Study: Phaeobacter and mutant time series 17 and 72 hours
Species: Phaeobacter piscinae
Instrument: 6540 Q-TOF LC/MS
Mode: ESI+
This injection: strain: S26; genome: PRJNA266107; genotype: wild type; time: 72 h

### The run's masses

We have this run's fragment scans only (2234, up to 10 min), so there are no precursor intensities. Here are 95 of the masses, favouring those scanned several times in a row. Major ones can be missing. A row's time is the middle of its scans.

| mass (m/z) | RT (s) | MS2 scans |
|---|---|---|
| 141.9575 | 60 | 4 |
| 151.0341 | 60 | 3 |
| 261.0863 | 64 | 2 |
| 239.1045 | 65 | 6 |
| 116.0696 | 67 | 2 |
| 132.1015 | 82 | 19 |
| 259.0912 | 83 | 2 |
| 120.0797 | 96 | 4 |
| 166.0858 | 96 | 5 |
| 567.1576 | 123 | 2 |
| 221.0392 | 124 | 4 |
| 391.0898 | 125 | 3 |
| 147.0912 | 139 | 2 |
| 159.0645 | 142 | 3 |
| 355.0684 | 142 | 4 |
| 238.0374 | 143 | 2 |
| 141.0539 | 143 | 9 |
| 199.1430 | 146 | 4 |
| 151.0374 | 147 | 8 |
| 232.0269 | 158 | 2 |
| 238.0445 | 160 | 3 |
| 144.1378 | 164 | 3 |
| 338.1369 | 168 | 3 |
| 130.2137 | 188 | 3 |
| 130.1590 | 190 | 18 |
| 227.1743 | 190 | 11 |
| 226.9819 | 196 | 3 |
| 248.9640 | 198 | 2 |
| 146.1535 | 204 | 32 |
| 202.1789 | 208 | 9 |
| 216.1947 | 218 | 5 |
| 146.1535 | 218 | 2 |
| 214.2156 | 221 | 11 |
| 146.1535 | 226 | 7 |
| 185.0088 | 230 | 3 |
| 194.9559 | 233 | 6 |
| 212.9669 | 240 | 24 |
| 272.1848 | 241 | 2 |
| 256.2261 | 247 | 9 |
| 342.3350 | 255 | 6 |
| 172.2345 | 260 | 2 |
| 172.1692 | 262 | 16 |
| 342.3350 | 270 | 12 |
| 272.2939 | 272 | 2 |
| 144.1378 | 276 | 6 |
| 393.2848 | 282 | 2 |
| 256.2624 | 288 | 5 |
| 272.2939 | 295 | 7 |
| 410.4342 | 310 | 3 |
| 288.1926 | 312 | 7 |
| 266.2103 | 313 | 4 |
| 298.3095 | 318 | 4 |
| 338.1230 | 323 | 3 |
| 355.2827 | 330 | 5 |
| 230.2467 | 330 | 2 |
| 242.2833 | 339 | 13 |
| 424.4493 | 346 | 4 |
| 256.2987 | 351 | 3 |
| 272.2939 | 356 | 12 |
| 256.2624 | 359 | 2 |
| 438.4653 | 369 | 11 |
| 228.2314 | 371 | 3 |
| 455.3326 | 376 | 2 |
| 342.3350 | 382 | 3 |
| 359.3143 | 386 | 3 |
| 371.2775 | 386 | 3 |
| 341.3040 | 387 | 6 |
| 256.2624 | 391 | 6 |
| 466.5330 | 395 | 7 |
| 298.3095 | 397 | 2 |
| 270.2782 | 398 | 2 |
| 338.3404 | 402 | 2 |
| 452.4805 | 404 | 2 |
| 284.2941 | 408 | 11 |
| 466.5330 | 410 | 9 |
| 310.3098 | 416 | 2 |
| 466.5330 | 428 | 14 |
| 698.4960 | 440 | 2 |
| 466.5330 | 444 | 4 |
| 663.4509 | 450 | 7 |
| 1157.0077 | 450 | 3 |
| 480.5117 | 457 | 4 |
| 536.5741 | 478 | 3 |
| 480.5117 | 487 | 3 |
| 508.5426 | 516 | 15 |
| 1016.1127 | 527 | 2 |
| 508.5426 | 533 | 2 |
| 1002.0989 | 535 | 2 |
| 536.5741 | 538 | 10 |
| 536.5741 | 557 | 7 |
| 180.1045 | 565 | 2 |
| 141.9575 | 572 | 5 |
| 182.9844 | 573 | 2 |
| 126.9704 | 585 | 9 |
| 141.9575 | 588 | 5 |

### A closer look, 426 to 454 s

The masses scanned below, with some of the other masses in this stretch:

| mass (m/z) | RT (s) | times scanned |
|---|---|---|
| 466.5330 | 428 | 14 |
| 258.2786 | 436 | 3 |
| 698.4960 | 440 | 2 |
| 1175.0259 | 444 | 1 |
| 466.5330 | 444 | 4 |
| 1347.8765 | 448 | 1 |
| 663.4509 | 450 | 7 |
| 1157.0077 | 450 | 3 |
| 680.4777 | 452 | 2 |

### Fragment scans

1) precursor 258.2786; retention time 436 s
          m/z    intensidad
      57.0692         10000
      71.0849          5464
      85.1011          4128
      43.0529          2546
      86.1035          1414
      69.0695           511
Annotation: The ion is C16H36NO+.
Fragment ions: 57.0692 = C4H9+; 69.0695 = C5H9+; 71.0849 = C5H11+ loss of C11H25NO; 85.1011 = C6H13+ loss of C10H23NO

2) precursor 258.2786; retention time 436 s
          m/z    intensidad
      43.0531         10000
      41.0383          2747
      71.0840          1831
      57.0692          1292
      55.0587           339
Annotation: The ion is C16H36NO+.
Fragment ions: 41.0383 = C3H5+; 43.0531 = C3H7+; 57.0692 = C4H9+

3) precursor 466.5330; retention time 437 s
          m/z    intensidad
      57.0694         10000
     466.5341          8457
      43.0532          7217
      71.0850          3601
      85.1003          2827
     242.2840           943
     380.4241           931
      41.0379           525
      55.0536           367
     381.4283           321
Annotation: The ion is C32H68N+.
Fragment ions: 41.0379 = C3H5+; 43.0532 = C3H7+; 57.0694 = C4H9+; 71.0850 = C5H11+; 85.1003 = C6H13+; 242.2840 = C16H36N+; 380.4241 = C26H54N+ loss of C6H14; 466.5341 = C32H68N+ precursor

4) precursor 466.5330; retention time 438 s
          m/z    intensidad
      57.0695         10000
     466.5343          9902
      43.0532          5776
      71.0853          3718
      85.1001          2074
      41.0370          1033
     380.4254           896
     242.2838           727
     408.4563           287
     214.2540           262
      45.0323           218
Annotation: The ion is C32H68N+.
Fragment ions: 43.0532 = C3H7+; 57.0695 = C4H9+; 71.0853 = C5H11+; 85.1001 = C6H13+; 242.2838 = C16H36N+; 380.4254 = C26H54N+ loss of C6H14; 466.5343 = C32H68N+ precursor

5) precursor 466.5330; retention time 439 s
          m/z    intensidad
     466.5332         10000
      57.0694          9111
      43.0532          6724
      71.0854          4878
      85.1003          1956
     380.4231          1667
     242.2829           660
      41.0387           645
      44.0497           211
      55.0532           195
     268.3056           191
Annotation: The ion is C32H68N+.
Fragment ions: 41.0387 = C3H5+; 43.0532 = C3H7+; 57.0694 = C4H9+; 71.0854 = C5H11+; 85.1003 = C6H13+; 242.2829 = C16H36N+; 380.4231 = C26H54N+ loss of C6H14; 466.5332 = C32H68N+ precursor

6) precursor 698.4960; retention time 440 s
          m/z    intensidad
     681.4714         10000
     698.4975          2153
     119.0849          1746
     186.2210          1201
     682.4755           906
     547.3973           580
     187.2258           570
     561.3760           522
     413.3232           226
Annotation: Tentative composition C42H68NO7+.
Chance of each structure for C42H64O7 [M+NH4]+: CCCCCCCCCCCCCCCCCC(=O)OCC(O)C1OC(c2ccc(C)c(C)c2)OC2COC(c3ccc(C)c(C)c3)OC21, p=0.14; other, p=0.86
Fragment ions: 119.0849 = C9H11+; 186.2210 = C12H28N+; 547.3973 = C33H55O6+ loss of C9H13NO; 561.3760 = C33H53O7+ loss of C9H15N; 681.4714 = C42H65O7+ loss of NH3; 698.4975 = C42H68NO7+ precursor

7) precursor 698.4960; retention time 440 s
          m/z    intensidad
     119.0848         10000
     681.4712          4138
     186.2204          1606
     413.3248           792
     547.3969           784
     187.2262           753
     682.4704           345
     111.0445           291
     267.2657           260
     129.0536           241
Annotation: Tentative composition C42H68NO7+.
Chance of each structure for C42H64O7 [M+NH4]+: CCCCCCCCCCCCCCCCCC(=O)OCC(O)C1OC(c2ccc(C)c(C)c2)OC2COC(c3ccc(C)c(C)c3)OC21, p=0.33; other, p=0.67
Fragment ions: 119.0848 = C9H11+; 186.2204 = C12H28N+; 413.3248 = C24H45O5+; 547.3969 = C33H55O6+ loss of C9H13NO; 681.4712 = C42H65O7+ loss of NH3

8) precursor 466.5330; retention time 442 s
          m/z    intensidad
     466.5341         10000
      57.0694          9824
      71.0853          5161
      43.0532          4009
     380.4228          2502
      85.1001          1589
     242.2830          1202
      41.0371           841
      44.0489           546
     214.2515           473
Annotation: The ion is C32H68N+. Likely class: Organonitrogen compounds.
Fragment ions: 43.0532 = C3H7+; 44.0489 = C2H6N+; 57.0694 = C4H9+; 71.0853 = C5H11+; 85.1001 = C6H13+; 214.2515 = C14H32N+; 242.2830 = C16H36N+; 380.4228 = C26H54N+ loss of C6H14; 466.5341 = C32H68N+ precursor

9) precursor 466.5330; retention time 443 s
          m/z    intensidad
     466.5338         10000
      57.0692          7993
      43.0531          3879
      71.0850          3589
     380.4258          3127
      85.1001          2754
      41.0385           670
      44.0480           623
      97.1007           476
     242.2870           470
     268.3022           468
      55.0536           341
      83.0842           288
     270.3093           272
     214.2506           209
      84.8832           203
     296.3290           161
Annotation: The ion is C32H68N+.
Fragment ions: 41.0385 = C3H5+; 43.0531 = C3H7+; 55.0536 = C4H7+; 57.0692 = C4H9+; 71.0850 = C5H11+; 85.1001 = C6H13+; 97.1007 = C7H13+; 380.4258 = C26H54N+ loss of C6H14; 466.5338 = C32H68N+ precursor

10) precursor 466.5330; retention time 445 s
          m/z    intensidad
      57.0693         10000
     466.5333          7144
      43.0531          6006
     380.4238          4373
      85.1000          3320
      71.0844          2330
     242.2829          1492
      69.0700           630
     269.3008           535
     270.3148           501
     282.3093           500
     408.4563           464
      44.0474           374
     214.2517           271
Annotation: The ion is C32H68N+.
Fragment ions: 43.0531 = C3H7+; 57.0693 = C4H9+; 69.0700 = C5H9+; 71.0844 = C5H11+; 85.1000 = C6H13+; 242.2829 = C16H36N+; 270.3148 = C18H40N+ loss of C14H28; 380.4238 = C26H54N+ loss of C6H14; 408.4563 = C28H58N+ loss of C4H10; 466.5333 = C32H68N+ precursor

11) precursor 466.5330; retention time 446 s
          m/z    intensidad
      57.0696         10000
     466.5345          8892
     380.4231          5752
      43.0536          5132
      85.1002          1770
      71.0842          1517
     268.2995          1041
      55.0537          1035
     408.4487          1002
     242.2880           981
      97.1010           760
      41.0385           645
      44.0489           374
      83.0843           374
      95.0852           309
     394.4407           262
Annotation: The ion is C32H68N+.
Fragment ions: 41.0385 = C3H5+; 43.0536 = C3H7+; 55.0537 = C4H7+; 57.0696 = C4H9+; 85.1002 = C6H13+; 97.1010 = C7H13+; 268.2995 = C18H38N+ loss of C14H30; 380.4231 = C26H54N+ loss of C6H14; 466.5345 = C32H68N+ precursor

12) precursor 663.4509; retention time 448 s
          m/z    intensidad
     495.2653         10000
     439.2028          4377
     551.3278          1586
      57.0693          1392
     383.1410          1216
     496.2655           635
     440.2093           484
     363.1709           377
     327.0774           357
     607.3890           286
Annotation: The ion is C42H64O4P+. Likely class: Organic phosphoric acids and derivatives.
Fragment ions: 57.0693 = C4H9+; 383.1410 = C22H24O4P+; 439.2028 = C26H32O4P+; 495.2653 = C30H40O4P+ loss of C12H24; 551.3278 = C34H48O4P+ loss of C8H16

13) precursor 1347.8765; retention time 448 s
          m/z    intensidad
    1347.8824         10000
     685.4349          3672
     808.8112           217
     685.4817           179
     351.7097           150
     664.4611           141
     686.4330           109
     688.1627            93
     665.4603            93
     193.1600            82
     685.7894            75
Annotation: The ion is C84H126NaO8P2+. This ion alone may not settle the call.

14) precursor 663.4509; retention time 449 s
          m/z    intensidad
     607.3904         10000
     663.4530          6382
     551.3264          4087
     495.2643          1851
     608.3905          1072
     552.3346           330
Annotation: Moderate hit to Tris(2,4-di-tert-butylphenyl)phosphate, CC(C)(C)c1ccc(OP(=O)(Oc2ccc(C(C)(C)C)cc2C(C)(C)C)Oc2ccc(C(C)(C)C)cc2C(C)(C)C)c(C(C)(C)C)c1; C42H63O4P as [M+H]+. The formula is firmer than the structure.
Fragment ions: 495.2643 = C30H40O4P+ loss of C12H24; 551.3264 = C34H48O4P+ loss of C8H16; 607.3904 = C38H56O4P+ loss of C4H8; 663.4530 = C42H64O4P+ precursor

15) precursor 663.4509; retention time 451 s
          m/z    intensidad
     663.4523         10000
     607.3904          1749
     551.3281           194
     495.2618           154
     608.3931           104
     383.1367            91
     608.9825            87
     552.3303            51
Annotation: The ion is C42H64O4P+. Likely class: Organic phosphoric acids and derivatives.
Fragment ions: 495.2618 = C30H40O4P+ loss of C12H24; 551.3281 = C34H48O4P+ loss of C8H16; 607.3904 = C38H56O4P+ loss of C4H8; 663.4523 = C42H64O4P+ precursor

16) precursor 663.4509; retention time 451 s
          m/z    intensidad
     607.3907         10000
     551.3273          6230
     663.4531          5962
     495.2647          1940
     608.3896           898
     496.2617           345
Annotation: [M+H]+ of C42H63O4P. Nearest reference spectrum Tris(2,4-di-tert-butylphenyl)phosphate, C(C)(C)(C)c1ccc(OP(=O)(Oc2ccc(C(C)(C)C)cc2C(C)(C)C)Oc2ccc(C(C)(C)C)cc2C(C)(C)C)c(C(C)(C)C)c1; the fit is partial, so an isomer is as likely.
Fragment ions: 495.2647 = C30H40O4P+ loss of C12H24; 551.3273 = C34H48O4P+ loss of C8H16; 607.3907 = C38H56O4P+ loss of C4H8; 663.4531 = C42H64O4P+ precursor

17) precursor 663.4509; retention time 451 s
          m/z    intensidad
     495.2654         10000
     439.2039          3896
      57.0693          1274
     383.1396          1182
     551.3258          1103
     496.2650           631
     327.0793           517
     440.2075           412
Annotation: The ion is C42H64O4P+.
Fragment ions: 57.0693 = C4H9+; 383.1396 = C22H24O4P+; 439.2039 = C26H32O4P+; 495.2654 = C30H40O4P+ loss of C12H24; 551.3258 = C34H48O4P+ loss of C8H16

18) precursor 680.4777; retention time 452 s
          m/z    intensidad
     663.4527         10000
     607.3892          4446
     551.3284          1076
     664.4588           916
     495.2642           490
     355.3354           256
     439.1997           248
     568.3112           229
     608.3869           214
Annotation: Elutes with scan 14, and the two masses fit one molecule, C42H63O4P, as [M+H]+ there and [M+NH4]+ here. Likely Tris(2,4-di-tert-butylphenyl)phosphate, CC(C)(C)c1ccc(OP(=O)(Oc2ccc(C(C)(C)C)cc2C(C)(C)C)Oc2ccc(C(C)(C)C)cc2C(C)(C)C)c(C(C)(C)C)c1 (C42H63O4P, [M+NH4]+).
Chance of each structure for C42H63O4P [M+NH4]+: Tris(2,4-di-tert-butylphenyl)phosphate, CC(C)(C)c1ccc(OP(=O)(Oc2ccc(C(C)(C)C)cc2C(C)(C)C)Oc2ccc(C(C)(C)C)cc2C(C)(C)C)c(C(C)(C)C)c1, p=0.72; tris(3,5-ditert-butylphenyl) phosphate, CC(C)(C)c1cc(OP(=O)(Oc2cc(C(C)(C)C)cc(C(C)(C)C)c2)Oc2cc(C(C)(C)C)cc(C(C)(C)C)c2)cc(C(C)(C)C)c1, p=0.04; other, p=0.24
Fragment ions: 495.2642 = C30H40O4P+ loss of C12H27N; 551.3284 = C34H48O4P+ loss of C8H19N; 607.3892 = C38H56O4P+ loss of C4H11N; 663.4527 = C42H64O4P+ loss of NH3

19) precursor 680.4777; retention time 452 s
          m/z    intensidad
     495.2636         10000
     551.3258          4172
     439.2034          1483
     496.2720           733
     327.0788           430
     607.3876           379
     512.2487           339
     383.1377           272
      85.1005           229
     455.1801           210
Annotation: Appears at about the same time as scan 14, and together they fit one molecule, C42H63O4P, as [M+H]+ there and [M+NH4]+ here. Tentatively Tris(2,4-di-tert-butylphenyl)phosphate, CC(C)(C)c1ccc(OP(=O)(Oc2ccc(C(C)(C)C)cc2C(C)(C)C)Oc2ccc(C(C)(C)C)cc2C(C)(C)C)c(C(C)(C)C)c1 or a related isomer (C42H63O4P, [M+NH4]+).
Chance of each structure for C42H63O4P [M+NH4]+: Tris(2,4-di-tert-butylphenyl)phosphate, CC(C)(C)c1ccc(OP(=O)(Oc2ccc(C(C)(C)C)cc2C(C)(C)C)Oc2ccc(C(C)(C)C)cc2C(C)(C)C)c(C(C)(C)C)c1, p=0.46; tris(3,5-ditert-butylphenyl) phosphate, CC(C)(C)c1cc(OP(=O)(Oc2cc(C(C)(C)C)cc(C(C)(C)C)c2)Oc2cc(C(C)(C)C)cc(C(C)(C)C)c2)cc(C(C)(C)C)c1, p=0.03; other, p=0.51
Fragment ions: 439.2034 = C26H32O4P+; 495.2636 = C30H40O4P+ loss of C12H27N; 551.3258 = C34H48O4P+ loss of C8H19N

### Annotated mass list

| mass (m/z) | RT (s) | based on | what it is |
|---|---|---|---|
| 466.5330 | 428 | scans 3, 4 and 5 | C32H68N+ |
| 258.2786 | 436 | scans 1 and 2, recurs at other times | C16H36NO+ (perhaps background, or a peak's tail) |
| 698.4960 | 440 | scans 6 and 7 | tentatively C42H68NO7+ |
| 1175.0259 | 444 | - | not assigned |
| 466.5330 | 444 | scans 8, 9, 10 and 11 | C32H68N+ |
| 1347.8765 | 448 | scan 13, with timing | probably [2M+Na]+ of the molecule that gives 680.4777 (likely Tris(2,4-di-tert-butylphenyl)phosphate), usually a lab contaminant |
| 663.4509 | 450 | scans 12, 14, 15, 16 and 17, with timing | probably [M+H]+ of the molecule that gives 680.4777 (likely Tris(2,4-di-tert-butylphenyl)phosphate), usually a lab contaminant |
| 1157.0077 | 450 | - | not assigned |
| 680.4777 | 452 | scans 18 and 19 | likely Tris(2,4-di-tert-butylphenyl)phosphate, C42H63O4P [M+NH4]+, usually a lab contaminant |

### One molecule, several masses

- At 452 s, 3 masses probably come from one molecule, likely Tris(2,4-di-tert-butylphenyl)phosphate (C42H63O4P), usually a lab contaminant: 680.4777 [M+NH4]+, 663.4509 [M+H]+ and 1347.8765 [2M+Na]+.